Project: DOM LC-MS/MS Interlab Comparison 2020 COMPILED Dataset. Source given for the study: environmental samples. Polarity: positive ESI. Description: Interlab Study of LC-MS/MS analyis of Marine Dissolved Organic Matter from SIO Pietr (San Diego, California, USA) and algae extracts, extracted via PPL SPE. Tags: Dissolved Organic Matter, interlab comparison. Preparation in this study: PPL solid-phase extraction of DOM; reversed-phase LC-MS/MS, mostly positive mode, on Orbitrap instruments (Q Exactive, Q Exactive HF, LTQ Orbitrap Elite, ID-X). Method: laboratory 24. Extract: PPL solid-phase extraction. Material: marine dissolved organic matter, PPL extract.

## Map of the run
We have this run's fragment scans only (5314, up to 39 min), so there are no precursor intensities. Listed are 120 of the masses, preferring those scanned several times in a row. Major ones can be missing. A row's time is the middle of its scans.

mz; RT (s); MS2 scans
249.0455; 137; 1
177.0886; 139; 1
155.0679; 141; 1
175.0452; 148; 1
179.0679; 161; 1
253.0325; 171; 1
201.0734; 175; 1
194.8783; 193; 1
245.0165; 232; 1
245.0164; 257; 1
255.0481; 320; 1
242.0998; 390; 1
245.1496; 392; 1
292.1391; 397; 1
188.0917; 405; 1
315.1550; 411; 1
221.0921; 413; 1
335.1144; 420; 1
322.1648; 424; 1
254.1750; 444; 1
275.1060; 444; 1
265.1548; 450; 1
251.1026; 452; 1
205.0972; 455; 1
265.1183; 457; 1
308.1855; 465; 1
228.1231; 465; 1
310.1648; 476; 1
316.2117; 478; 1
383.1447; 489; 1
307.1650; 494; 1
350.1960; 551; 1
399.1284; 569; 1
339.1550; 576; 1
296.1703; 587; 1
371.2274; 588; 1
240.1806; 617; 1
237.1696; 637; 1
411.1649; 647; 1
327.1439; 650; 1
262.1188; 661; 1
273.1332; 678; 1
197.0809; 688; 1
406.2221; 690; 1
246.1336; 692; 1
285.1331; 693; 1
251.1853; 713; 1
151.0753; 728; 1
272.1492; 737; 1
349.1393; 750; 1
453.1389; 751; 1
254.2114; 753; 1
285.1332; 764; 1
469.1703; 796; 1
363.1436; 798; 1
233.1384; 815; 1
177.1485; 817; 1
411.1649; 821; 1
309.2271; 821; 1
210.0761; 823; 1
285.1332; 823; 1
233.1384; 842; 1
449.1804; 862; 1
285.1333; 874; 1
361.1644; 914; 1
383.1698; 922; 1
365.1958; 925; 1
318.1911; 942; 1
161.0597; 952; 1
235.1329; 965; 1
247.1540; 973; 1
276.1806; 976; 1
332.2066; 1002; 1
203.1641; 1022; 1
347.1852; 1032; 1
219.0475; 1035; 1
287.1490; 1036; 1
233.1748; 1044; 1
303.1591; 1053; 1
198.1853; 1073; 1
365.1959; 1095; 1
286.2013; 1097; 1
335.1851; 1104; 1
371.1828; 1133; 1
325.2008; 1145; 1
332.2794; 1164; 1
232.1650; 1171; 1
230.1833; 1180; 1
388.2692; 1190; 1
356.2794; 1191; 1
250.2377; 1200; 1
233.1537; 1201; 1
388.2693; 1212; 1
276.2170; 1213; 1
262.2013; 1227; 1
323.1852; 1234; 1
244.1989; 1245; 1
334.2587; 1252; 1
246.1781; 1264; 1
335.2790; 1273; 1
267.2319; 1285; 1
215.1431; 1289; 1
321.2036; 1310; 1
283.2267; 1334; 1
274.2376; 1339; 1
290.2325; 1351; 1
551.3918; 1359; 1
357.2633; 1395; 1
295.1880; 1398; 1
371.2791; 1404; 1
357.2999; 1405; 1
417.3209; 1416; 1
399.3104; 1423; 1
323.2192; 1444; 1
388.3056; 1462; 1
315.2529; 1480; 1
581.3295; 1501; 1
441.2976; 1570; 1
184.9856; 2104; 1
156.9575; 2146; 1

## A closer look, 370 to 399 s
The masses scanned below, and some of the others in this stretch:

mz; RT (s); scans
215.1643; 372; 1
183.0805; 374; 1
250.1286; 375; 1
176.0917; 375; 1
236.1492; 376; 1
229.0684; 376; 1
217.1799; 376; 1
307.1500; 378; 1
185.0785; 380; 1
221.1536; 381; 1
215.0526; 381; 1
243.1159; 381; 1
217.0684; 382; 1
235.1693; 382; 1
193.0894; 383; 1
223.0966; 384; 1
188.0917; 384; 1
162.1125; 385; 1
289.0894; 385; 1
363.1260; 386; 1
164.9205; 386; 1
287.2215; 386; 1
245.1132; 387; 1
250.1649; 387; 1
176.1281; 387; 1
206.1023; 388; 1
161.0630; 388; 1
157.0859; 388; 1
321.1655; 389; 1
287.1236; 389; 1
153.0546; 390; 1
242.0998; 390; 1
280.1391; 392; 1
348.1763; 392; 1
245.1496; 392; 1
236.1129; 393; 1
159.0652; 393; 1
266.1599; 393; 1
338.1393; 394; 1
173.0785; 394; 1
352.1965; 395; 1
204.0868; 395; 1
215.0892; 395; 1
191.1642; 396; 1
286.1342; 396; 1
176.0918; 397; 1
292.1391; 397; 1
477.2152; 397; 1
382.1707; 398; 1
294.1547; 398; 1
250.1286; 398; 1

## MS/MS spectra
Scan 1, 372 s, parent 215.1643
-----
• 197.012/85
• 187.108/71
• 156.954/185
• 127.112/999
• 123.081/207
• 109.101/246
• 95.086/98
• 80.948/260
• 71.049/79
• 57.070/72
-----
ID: Likely formula C12H22O3 ([M+H]+, ion C12H23O3+).
Assigned peaks: 127.112: C8H15O+ loss of C4H8O2; 109.101: C8H13+; 95.086: C7H11+; 71.049: C4H7O+; 57.070: C4H9+

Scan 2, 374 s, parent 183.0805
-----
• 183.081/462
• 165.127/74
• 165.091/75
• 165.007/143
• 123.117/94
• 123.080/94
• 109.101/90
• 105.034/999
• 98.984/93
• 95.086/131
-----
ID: Likely formula C13H10O ([M+H]+, ion C13H11O+).
Chance of each structure for C13H10O [M+H]+: 0.36 Benzophenone, O=C(c1ccccc1)c1ccccc1; 0.64 none of these
Assigned peaks: 183.081: C13H11O+ precursor; 105.034: C7H5O+ loss of C6H6

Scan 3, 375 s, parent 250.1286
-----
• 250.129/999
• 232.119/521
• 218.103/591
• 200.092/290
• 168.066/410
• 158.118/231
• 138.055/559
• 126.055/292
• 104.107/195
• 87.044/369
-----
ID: Likely formula C10H19NO6 ([M+H]+, ion C10H20NO6+). Likely class: Organooxygen compounds.
Assigned peaks: 250.129: C10H20NO6+ precursor; 232.119: C10H18NO5+ loss of H2O; 218.103: C9H16NO5+ loss of CH4O; 200.092: C9H14NO4+; 168.066: C8H10NO3+; 158.118: C8H16NO2+ loss of C2H4O4; 138.055: C7H8NO2+; 126.055: C6H8NO2+; 104.107: C5H14NO+; 87.044: C4H7O2+

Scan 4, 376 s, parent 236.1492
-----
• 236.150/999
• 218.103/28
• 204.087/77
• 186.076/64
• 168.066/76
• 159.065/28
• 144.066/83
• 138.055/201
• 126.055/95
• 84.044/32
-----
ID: Best ion formula, uncertain: C10H22NO5+. The call may need more than this one scan.
Assigned peaks: 236.150: C10H22NO5+ precursor; 159.065: C7H11O4+; 138.055: C7H8NO2+; 126.055: C6H8NO2+; 84.044: C4H6NO+

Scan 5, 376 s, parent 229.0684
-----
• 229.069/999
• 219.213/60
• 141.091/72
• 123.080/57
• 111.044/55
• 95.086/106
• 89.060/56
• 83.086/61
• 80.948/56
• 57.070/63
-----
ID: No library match. Formula: undetermined. By mass alone: 89.060 C4H9O2+, 57.070 C4H9+.

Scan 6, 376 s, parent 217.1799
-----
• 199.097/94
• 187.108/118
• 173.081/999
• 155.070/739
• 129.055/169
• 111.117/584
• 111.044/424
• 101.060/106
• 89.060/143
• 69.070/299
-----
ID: Likely formula C12H24O3 ([M+H]+, ion C12H25O3+).

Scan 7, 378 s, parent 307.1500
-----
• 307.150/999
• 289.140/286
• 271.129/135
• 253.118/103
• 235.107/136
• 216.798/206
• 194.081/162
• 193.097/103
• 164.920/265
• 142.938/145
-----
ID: Likely formula C12H22N2O7 ([M+H]+, ion C12H23N2O7+).
Assigned peaks: 307.150: C12H23N2O7+ precursor; 289.140: C12H21N2O6+ loss of H2O; 271.129: C12H19N2O5+ loss of 2 H2O; 253.118: C12H17N2O4+ loss of 3 H2O; 235.107: C12H15N2O3+; 194.081: C10H12NO3+; 193.097: C10H13N2O2+

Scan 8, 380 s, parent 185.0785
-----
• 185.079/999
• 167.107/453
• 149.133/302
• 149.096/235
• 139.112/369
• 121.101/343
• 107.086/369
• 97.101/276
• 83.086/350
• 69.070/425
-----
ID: Best ion formula, uncertain: C7H14NaO4+.

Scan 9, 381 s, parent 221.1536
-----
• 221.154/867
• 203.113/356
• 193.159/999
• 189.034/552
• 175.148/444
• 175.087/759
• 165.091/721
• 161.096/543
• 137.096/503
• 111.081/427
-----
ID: Likely formula C14H20O2 ([M+H]+, ion C14H21O2+).
Assigned peaks: 221.154: C14H21O2+ precursor; 193.159: C13H21O+ loss of CO; 175.148: C13H19+ loss of CH2O2; 165.091: C10H13O2+ loss of C4H8; 161.096: C11H13O+ loss of C3H8O; 137.096: C9H13O+ loss of C5H8O; 111.081: C7H11O+

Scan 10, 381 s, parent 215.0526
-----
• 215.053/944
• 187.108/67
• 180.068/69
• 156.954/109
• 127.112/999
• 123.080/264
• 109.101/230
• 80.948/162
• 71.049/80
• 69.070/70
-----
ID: Likely formula C7H12O6 ([M+Na]+, ion C7H12NaO6+).

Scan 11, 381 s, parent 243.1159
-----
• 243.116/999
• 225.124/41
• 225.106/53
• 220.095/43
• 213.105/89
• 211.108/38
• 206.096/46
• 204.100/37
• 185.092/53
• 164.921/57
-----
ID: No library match. Formula: undetermined. Mass differences fit H2O to 225.106, CH2O to 213.105.

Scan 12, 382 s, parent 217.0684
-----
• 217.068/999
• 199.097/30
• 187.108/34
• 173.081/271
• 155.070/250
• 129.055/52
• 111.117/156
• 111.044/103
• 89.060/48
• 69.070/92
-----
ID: Best ion formula, uncertain: C7H14NaO6+. Another ion of the same compound would help confirm this.

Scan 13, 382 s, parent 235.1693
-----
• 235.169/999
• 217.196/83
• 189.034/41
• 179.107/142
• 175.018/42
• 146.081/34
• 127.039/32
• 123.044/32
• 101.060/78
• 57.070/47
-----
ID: Likely formula C15H22O2 ([M+H]+, ion C15H23O2+).

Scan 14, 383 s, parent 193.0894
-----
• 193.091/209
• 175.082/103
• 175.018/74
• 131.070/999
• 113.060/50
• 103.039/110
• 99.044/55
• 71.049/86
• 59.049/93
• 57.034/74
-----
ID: Best ion formula, uncertain: C8H17O3S+.
Assigned peaks: 193.091: C8H17O3S+ precursor; 131.070: C6H11O3+ loss of C2H6S; 113.060: C6H9O2+; 103.039: C4H7O3+ loss of C4H10S; 99.044: C5H7O2+; 71.049: C4H7O+; 59.049: C3H7O+; 57.034: C3H5O+

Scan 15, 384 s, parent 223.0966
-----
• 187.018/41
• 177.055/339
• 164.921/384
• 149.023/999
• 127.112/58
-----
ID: [M+H]+ of C12H14O4, probably Diethyl phthalate, CCOC(=O)c1ccccc1C(=O)OCC.
Chance of each structure for C12H14O4 [M+H]+: 0.76 Diethyl phthalate, CCOC(=O)c1ccccc1C(=O)OCC; 0.24 none of these
Assigned peaks: 177.055: C10H9O3+ loss of C2H6O; 149.023: C8H5O3+ loss of C4H10O

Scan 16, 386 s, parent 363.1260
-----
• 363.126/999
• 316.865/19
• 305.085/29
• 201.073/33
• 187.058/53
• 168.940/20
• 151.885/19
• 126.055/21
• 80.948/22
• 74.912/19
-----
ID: Best ion formula, uncertain: C13H24NaO10+.

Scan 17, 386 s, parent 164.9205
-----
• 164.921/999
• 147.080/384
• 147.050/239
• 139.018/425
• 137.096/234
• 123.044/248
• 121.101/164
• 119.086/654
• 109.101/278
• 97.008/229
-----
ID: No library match. Formula: undetermined.

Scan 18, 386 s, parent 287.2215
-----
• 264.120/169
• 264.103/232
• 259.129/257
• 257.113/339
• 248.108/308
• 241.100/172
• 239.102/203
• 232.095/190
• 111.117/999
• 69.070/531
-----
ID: [M+H]+ of C16H30O4; best candidate, uncertain: 2,2,4-Trimethyl-1,3-pentadienol diisobutyrate, CC(C)C(=O)OCC(C)(C)C(OC(=O)C(C)C)C(C)C.

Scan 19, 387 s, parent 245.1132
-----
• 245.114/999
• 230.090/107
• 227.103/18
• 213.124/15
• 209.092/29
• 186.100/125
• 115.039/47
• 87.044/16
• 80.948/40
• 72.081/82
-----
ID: [M+H]+ of C10H16N2O5; best candidate, uncertain: palythine, COC1C(=N)CC(O)(CO)CC1=NCC(=O)O. Likely class: Carboxylic acids and derivatives.
Chance of each structure for C10H16N2O5 [M+H]+: 0.67 palythine, COC1C(=N)CC(O)(CO)CC1=NCC(=O)O; 0.33 none of these
Assigned peaks: 245.114: C10H17N2O5+ precursor; 230.090: C9H14N2O5+•; 227.103: C10H15N2O4+ loss of H2O; 209.092: C10H13N2O3+ loss of 2 H2O; 115.039: C5H7O3+; 87.044: C4H7O2+; 72.081: C4H10N+

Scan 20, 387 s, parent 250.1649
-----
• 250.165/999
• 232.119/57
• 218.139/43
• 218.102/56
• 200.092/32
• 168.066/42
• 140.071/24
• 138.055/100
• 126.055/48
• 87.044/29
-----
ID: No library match. Formula: undetermined. Mass differences fit CH4O to 218.139. By mass alone: 87.044 C4H7O2+.

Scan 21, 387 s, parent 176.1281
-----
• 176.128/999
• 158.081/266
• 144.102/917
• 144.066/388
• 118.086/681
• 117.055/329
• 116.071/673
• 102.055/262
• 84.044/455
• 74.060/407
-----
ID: Likely formula C8H17NO3 ([M+H]+, ion C8H18NO3+).
Assigned peaks: 176.128: C8H18NO3+ precursor; 144.102: C7H14NO2+ loss of CH4O; 118.086: C5H12NO2+ loss of C3H6O; 117.055: C5H9O3+ loss of C3H9N; 116.071: C5H10NO2+ loss of C3H8O; 102.055: C4H8NO2+ loss of C4H10O; 84.044: C4H6NO+; 74.060: C3H8NO+

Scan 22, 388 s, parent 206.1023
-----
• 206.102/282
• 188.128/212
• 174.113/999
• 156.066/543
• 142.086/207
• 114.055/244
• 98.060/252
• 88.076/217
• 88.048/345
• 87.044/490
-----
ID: The ion is C8H16NO5+.
Assigned peaks: 206.102: C8H16NO5+ precursor; 156.066: C7H10NO3+; 142.086: C7H12NO2+ loss of CH2O2 + H2O; 114.055: C5H8NO2+ loss of C3H8O3; 98.060: C5H8NO+; 88.076: C4H10NO+; 87.044: C4H7O2+

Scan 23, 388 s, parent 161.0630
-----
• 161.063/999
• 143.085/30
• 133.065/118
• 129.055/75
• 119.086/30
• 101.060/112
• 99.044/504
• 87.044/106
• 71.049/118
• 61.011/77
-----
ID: Best ion formula, uncertain: C7H13O2S+. The call may need more than this one scan.
Assigned peaks: 161.063: C7H13O2S+ precursor; 101.060: C5H9O2+ loss of C2H4S; 99.044: C5H7O2+ loss of C2H6S; 87.044: C4H7O2+ loss of C3H6S; 71.049: C4H7O+ loss of C3H6OS; 61.011: C2H5S+

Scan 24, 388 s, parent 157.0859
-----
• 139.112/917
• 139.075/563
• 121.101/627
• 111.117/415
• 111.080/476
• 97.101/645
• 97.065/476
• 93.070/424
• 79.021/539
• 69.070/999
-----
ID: Likely formula C8H12O3 ([M+H]+, ion C8H13O3+).
Assigned peaks: 139.075: C8H11O2+ loss of H2O; 111.080: C7H11O+ loss of CH2O2; 97.065: C6H9O+ loss of C2H4O2; 93.070: C7H9+ loss of CH2O2 + H2O; 69.070: C5H9+ loss of C3H4O3

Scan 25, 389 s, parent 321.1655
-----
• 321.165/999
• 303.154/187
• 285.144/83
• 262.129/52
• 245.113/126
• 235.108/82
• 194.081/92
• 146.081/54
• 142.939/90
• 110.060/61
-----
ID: Best ion formula, uncertain: C13H25N2O7+.
Assigned peaks: 321.165: C13H25N2O7+ precursor; 285.144: C13H21N2O5+ loss of 2 H2O; 262.129: C11H20NO6+ loss of C2H5NO; 245.113: C10H17N2O5+ loss of C3H8O2; 235.108: C12H15N2O3+; 194.081: C10H12NO3+; 146.081: C6H12NO3+; 110.060: C6H8NO+

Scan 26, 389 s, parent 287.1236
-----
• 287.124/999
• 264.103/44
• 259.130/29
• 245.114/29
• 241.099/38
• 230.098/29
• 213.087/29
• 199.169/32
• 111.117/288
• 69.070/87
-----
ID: Best ion formula, uncertain: C12H19N2O6+. The call may need more than this one scan.
Assigned peaks: 287.124: C12H19N2O6+ precursor; 259.130: C11H19N2O5+ loss of CO; 245.114: C10H17N2O5+ loss of C2H2O; 213.087: C9H13N2O4+ loss of C3H6O2; 111.117: C8H15+; 69.070: C5H9+

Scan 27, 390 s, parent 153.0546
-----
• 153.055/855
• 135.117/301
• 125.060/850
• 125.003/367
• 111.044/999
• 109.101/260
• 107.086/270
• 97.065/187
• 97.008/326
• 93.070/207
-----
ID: Likely formula C8H8O3 ([M+H]+, ion C8H9O3+).
Assigned peaks: 153.055: C8H9O3+ precursor; 125.060: C7H9O2+ loss of CO; 111.044: C6H7O2+ loss of C2H2O; 97.065: C6H9O+ loss of C2O2

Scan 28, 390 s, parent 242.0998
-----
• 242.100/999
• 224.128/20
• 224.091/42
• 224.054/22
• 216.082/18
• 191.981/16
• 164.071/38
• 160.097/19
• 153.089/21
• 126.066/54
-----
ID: The ion is C9H17NNaO5+. Another ion of the same compound would help confirm this.

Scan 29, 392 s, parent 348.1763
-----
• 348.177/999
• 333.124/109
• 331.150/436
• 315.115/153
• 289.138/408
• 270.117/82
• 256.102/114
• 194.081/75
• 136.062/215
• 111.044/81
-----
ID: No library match. Formula: undetermined. Mass differences fit NH3 to 331.150. By mass alone: 136.062 C5H6N5+, 111.044 C6H7O2+.

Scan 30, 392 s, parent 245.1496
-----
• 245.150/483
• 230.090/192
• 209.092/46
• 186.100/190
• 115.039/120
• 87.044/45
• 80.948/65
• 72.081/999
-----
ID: Best ion formula, uncertain: C11H21N2O4+.
Assigned peaks: 245.150: C11H21N2O4+ precursor; 115.039: C5H7O3+; 87.044: C4H7O2+; 72.081: C4H10N+

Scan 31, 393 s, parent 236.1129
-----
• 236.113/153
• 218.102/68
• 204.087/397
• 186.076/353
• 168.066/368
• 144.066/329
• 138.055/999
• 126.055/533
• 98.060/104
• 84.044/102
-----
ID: [M+H]+ of C9H17NO6; probably Methyl 2-acetamido-2-deoxy-glucopyranoside, COC1OC(CO)C(O)C(O)C1NC(C)=O or a near isomer. Likely class: Organooxygen compounds.
Assigned peaks: 236.113: C9H18NO6+ precursor; 218.102: C9H16NO5+ loss of H2O; 204.087: C8H14NO5+ loss of CH4O; 186.076: C8H12NO4+; 168.066: C8H10NO3+; 144.066: C6H10NO3+ loss of C3H8O3; 138.055: C7H8NO2+; 126.055: C6H8NO2+; 98.060: C5H8NO+; 84.044: C4H6NO+

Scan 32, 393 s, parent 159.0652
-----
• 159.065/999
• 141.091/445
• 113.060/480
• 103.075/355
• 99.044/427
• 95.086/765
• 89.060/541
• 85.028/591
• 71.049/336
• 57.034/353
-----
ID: The ion is C7H11O4+.
Assigned peaks: 159.065: C7H11O4+ precursor; 113.060: C6H9O2+ loss of CH2O2; 103.075: C5H11O2+ loss of C2O2; 99.044: C5H7O2+ loss of C2H4O2; 89.060: C4H9O2+ loss of C3H2O2; 85.028: C4H5O2+ loss of C3H6O2; 71.049: C4H7O+ loss of C3H4O3; 57.034: C3H5O+

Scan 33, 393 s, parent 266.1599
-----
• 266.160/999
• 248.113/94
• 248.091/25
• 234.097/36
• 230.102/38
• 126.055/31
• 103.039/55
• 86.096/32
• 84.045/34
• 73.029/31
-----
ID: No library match. Formula: undetermined. Mass differences fit C6H12O6 to 86.096. By mass alone: 103.039 C4H7O3+, 86.096 C5H12N+, 73.029 C3H5O2+.

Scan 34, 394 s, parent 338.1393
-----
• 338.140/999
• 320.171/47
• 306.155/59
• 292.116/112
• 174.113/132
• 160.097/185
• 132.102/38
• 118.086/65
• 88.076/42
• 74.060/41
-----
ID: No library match. Formula: undetermined. By mass alone: 174.113 C8H16NO3+, 160.097 C7H14NO3+, 132.102 C6H14NO2+, 118.086 C5H12NO2+, 88.076 C4H10NO+, 74.060 C3H8NO+.

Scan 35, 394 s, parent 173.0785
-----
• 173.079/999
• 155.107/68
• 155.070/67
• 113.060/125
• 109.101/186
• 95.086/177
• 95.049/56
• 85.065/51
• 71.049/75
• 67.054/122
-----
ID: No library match. Formula: undetermined.

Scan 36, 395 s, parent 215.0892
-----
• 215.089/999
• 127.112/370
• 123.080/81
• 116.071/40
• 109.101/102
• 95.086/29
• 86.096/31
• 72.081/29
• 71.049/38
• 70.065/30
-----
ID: Likely formula C8H16O5 ([M+Na]+, ion C8H16NaO5+).
Assigned peaks: 215.089: C8H16NaO5+ precursor; 123.080: C8H11O+; 95.086: C7H11+; 71.049: C4H7O+

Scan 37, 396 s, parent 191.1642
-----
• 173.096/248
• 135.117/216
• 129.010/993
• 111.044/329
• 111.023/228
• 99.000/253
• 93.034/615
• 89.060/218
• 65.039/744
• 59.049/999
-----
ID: Likely formula C10H22O3 ([M+H]+, ion C10H23O3+).

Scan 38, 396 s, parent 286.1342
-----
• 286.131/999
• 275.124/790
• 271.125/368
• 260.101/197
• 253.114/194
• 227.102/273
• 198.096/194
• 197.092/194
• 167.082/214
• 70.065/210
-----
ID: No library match. Formula: undetermined. By mass alone: 167.082 C8H11N2O2+, 70.065 C4H8N+.

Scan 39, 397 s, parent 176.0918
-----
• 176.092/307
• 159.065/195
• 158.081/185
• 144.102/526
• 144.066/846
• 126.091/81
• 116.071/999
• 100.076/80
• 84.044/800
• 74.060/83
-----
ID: Tentatively dimethyl 2-aminopentanedioate, COC(=O)CCC(N)C(=O)OC or a related isomer (C7H13NO4, [M+H]+). Likely class: Carboxylic acids and derivatives.
Chance of each structure for C7H13NO4 [M+H]+: 0.40 dimethyl 2-aminopentanedioate, COC(=O)CCC(N)C(=O)OC; 0.60 none of these
Assigned peaks: 176.092: C7H14NO4+ precursor; 159.065: C7H11O4+ loss of NH3; 158.081: C7H12NO3+ loss of H2O; 144.066: C6H10NO3+ loss of CH4O; 116.071: C5H10NO2+ loss of C2H4O2; 100.076: C5H10NO+ loss of C2H4O3; 84.044: C4H6NO+ loss of C3H8O3; 74.060: C3H8NO+

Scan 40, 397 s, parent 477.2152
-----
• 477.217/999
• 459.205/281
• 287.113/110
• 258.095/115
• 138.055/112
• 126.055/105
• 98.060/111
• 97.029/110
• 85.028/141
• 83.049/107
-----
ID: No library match. Formula: undetermined. Mass differences fit H2O to 459.205. By mass alone: 138.055 C7H8NO2+, 126.055 C6H8NO2+, 98.060 C5H8NO+, 97.029 C5H5O2+, 85.028 C4H5O2+, 83.049 C5H7O+.

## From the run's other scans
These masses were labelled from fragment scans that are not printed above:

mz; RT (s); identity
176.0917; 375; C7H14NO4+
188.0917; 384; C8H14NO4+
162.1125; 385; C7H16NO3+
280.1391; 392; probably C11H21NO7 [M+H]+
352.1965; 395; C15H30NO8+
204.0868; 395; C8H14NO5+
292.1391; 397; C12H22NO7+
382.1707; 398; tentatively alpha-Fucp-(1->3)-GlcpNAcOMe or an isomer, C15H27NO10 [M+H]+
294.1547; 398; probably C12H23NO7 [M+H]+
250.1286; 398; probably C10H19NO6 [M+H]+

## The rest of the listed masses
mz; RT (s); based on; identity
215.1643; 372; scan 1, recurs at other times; probably C12H22O3 [M+H]+ (perhaps background, or a peak's tail)
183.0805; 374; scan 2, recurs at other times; probably C13H10O [M+H]+ (perhaps background, or a peak's tail)
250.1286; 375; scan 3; probably C10H19NO6 [M+H]+
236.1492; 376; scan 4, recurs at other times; tentatively C10H22NO5+ (perhaps background, or a peak's tail)
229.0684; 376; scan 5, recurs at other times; unassigned (perhaps background, or a peak's tail)
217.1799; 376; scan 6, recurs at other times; probably C12H24O3 [M+H]+ (perhaps background, or a peak's tail)
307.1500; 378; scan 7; probably C12H22N2O7 [M+H]+
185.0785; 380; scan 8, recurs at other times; tentatively C7H14NaO4+ (perhaps background, or a peak's tail)
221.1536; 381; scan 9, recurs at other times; probably C14H20O2 [M+H]+ (perhaps background, or a peak's tail)
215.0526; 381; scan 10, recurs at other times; probably C7H12O6 [M+Na]+ (perhaps background, or a peak's tail)
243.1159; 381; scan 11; unassigned
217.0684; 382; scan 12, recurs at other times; tentatively C7H14NaO6+ (perhaps background, or a peak's tail)
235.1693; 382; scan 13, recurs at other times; probably C15H22O2 [M+H]+ (perhaps background, or a peak's tail)
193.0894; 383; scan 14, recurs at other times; tentatively C8H17O3S+ (perhaps background, or a peak's tail)
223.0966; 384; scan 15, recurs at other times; likely Diethyl phthalate, C12H14O4 [M+H]+, usually a lab contaminant (perhaps background, or a peak's tail)
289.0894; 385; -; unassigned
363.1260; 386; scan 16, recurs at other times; tentatively C13H24NaO10+ (perhaps background, or a peak's tail)
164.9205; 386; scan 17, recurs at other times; unassigned (perhaps background, or a peak's tail)
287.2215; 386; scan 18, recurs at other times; tentatively 2,2,4-Trimethyl-1,3-pentadienol diisobutyrate, C16H30O4 [M+H]+, usually a lab contaminant (perhaps background, or a peak's tail)
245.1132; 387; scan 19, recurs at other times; tentatively palythine, C10H16N2O5 [M+H]+ (perhaps background, or a peak's tail)
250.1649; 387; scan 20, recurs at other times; unassigned (perhaps background, or a peak's tail)
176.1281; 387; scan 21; probably C8H17NO3 [M+H]+
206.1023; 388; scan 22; C8H16NO5+
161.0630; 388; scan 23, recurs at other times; tentatively C7H13O2S+ (perhaps background, or a peak's tail)
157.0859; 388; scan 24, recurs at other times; probably C8H12O3 [M+H]+ (perhaps background, or a peak's tail)
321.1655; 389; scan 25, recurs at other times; tentatively C13H25N2O7+ (perhaps background, or a peak's tail)
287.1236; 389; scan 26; tentatively C12H19N2O6+
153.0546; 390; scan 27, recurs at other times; probably C8H8O3 [M+H]+ (perhaps background, or a peak's tail)
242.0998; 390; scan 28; probably C9H17NNaO5+
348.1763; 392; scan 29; unassigned
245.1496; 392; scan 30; tentatively C11H21N2O4+
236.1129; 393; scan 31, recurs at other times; likely Methyl 2-acetamido-2-deoxy-glucopyranoside or an isomer, C9H17NO6 [M+H]+ (perhaps background, or a peak's tail)
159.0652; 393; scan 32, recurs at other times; C7H11O4+ (perhaps background, or a peak's tail)
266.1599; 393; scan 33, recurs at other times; unassigned (perhaps background, or a peak's tail)
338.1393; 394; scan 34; unassigned
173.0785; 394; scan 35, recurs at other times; unassigned (perhaps background, or a peak's tail)
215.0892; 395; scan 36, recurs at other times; probably C8H16O5 [M+Na]+ (perhaps background, or a peak's tail)
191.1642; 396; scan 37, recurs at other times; probably C10H22O3 [M+H]+ (perhaps background, or a peak's tail)
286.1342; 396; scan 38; unassigned
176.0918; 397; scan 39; tentatively dimethyl 2-aminopentanedioate or an isomer, C7H13NO4 [M+H]+
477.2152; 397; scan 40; unassigned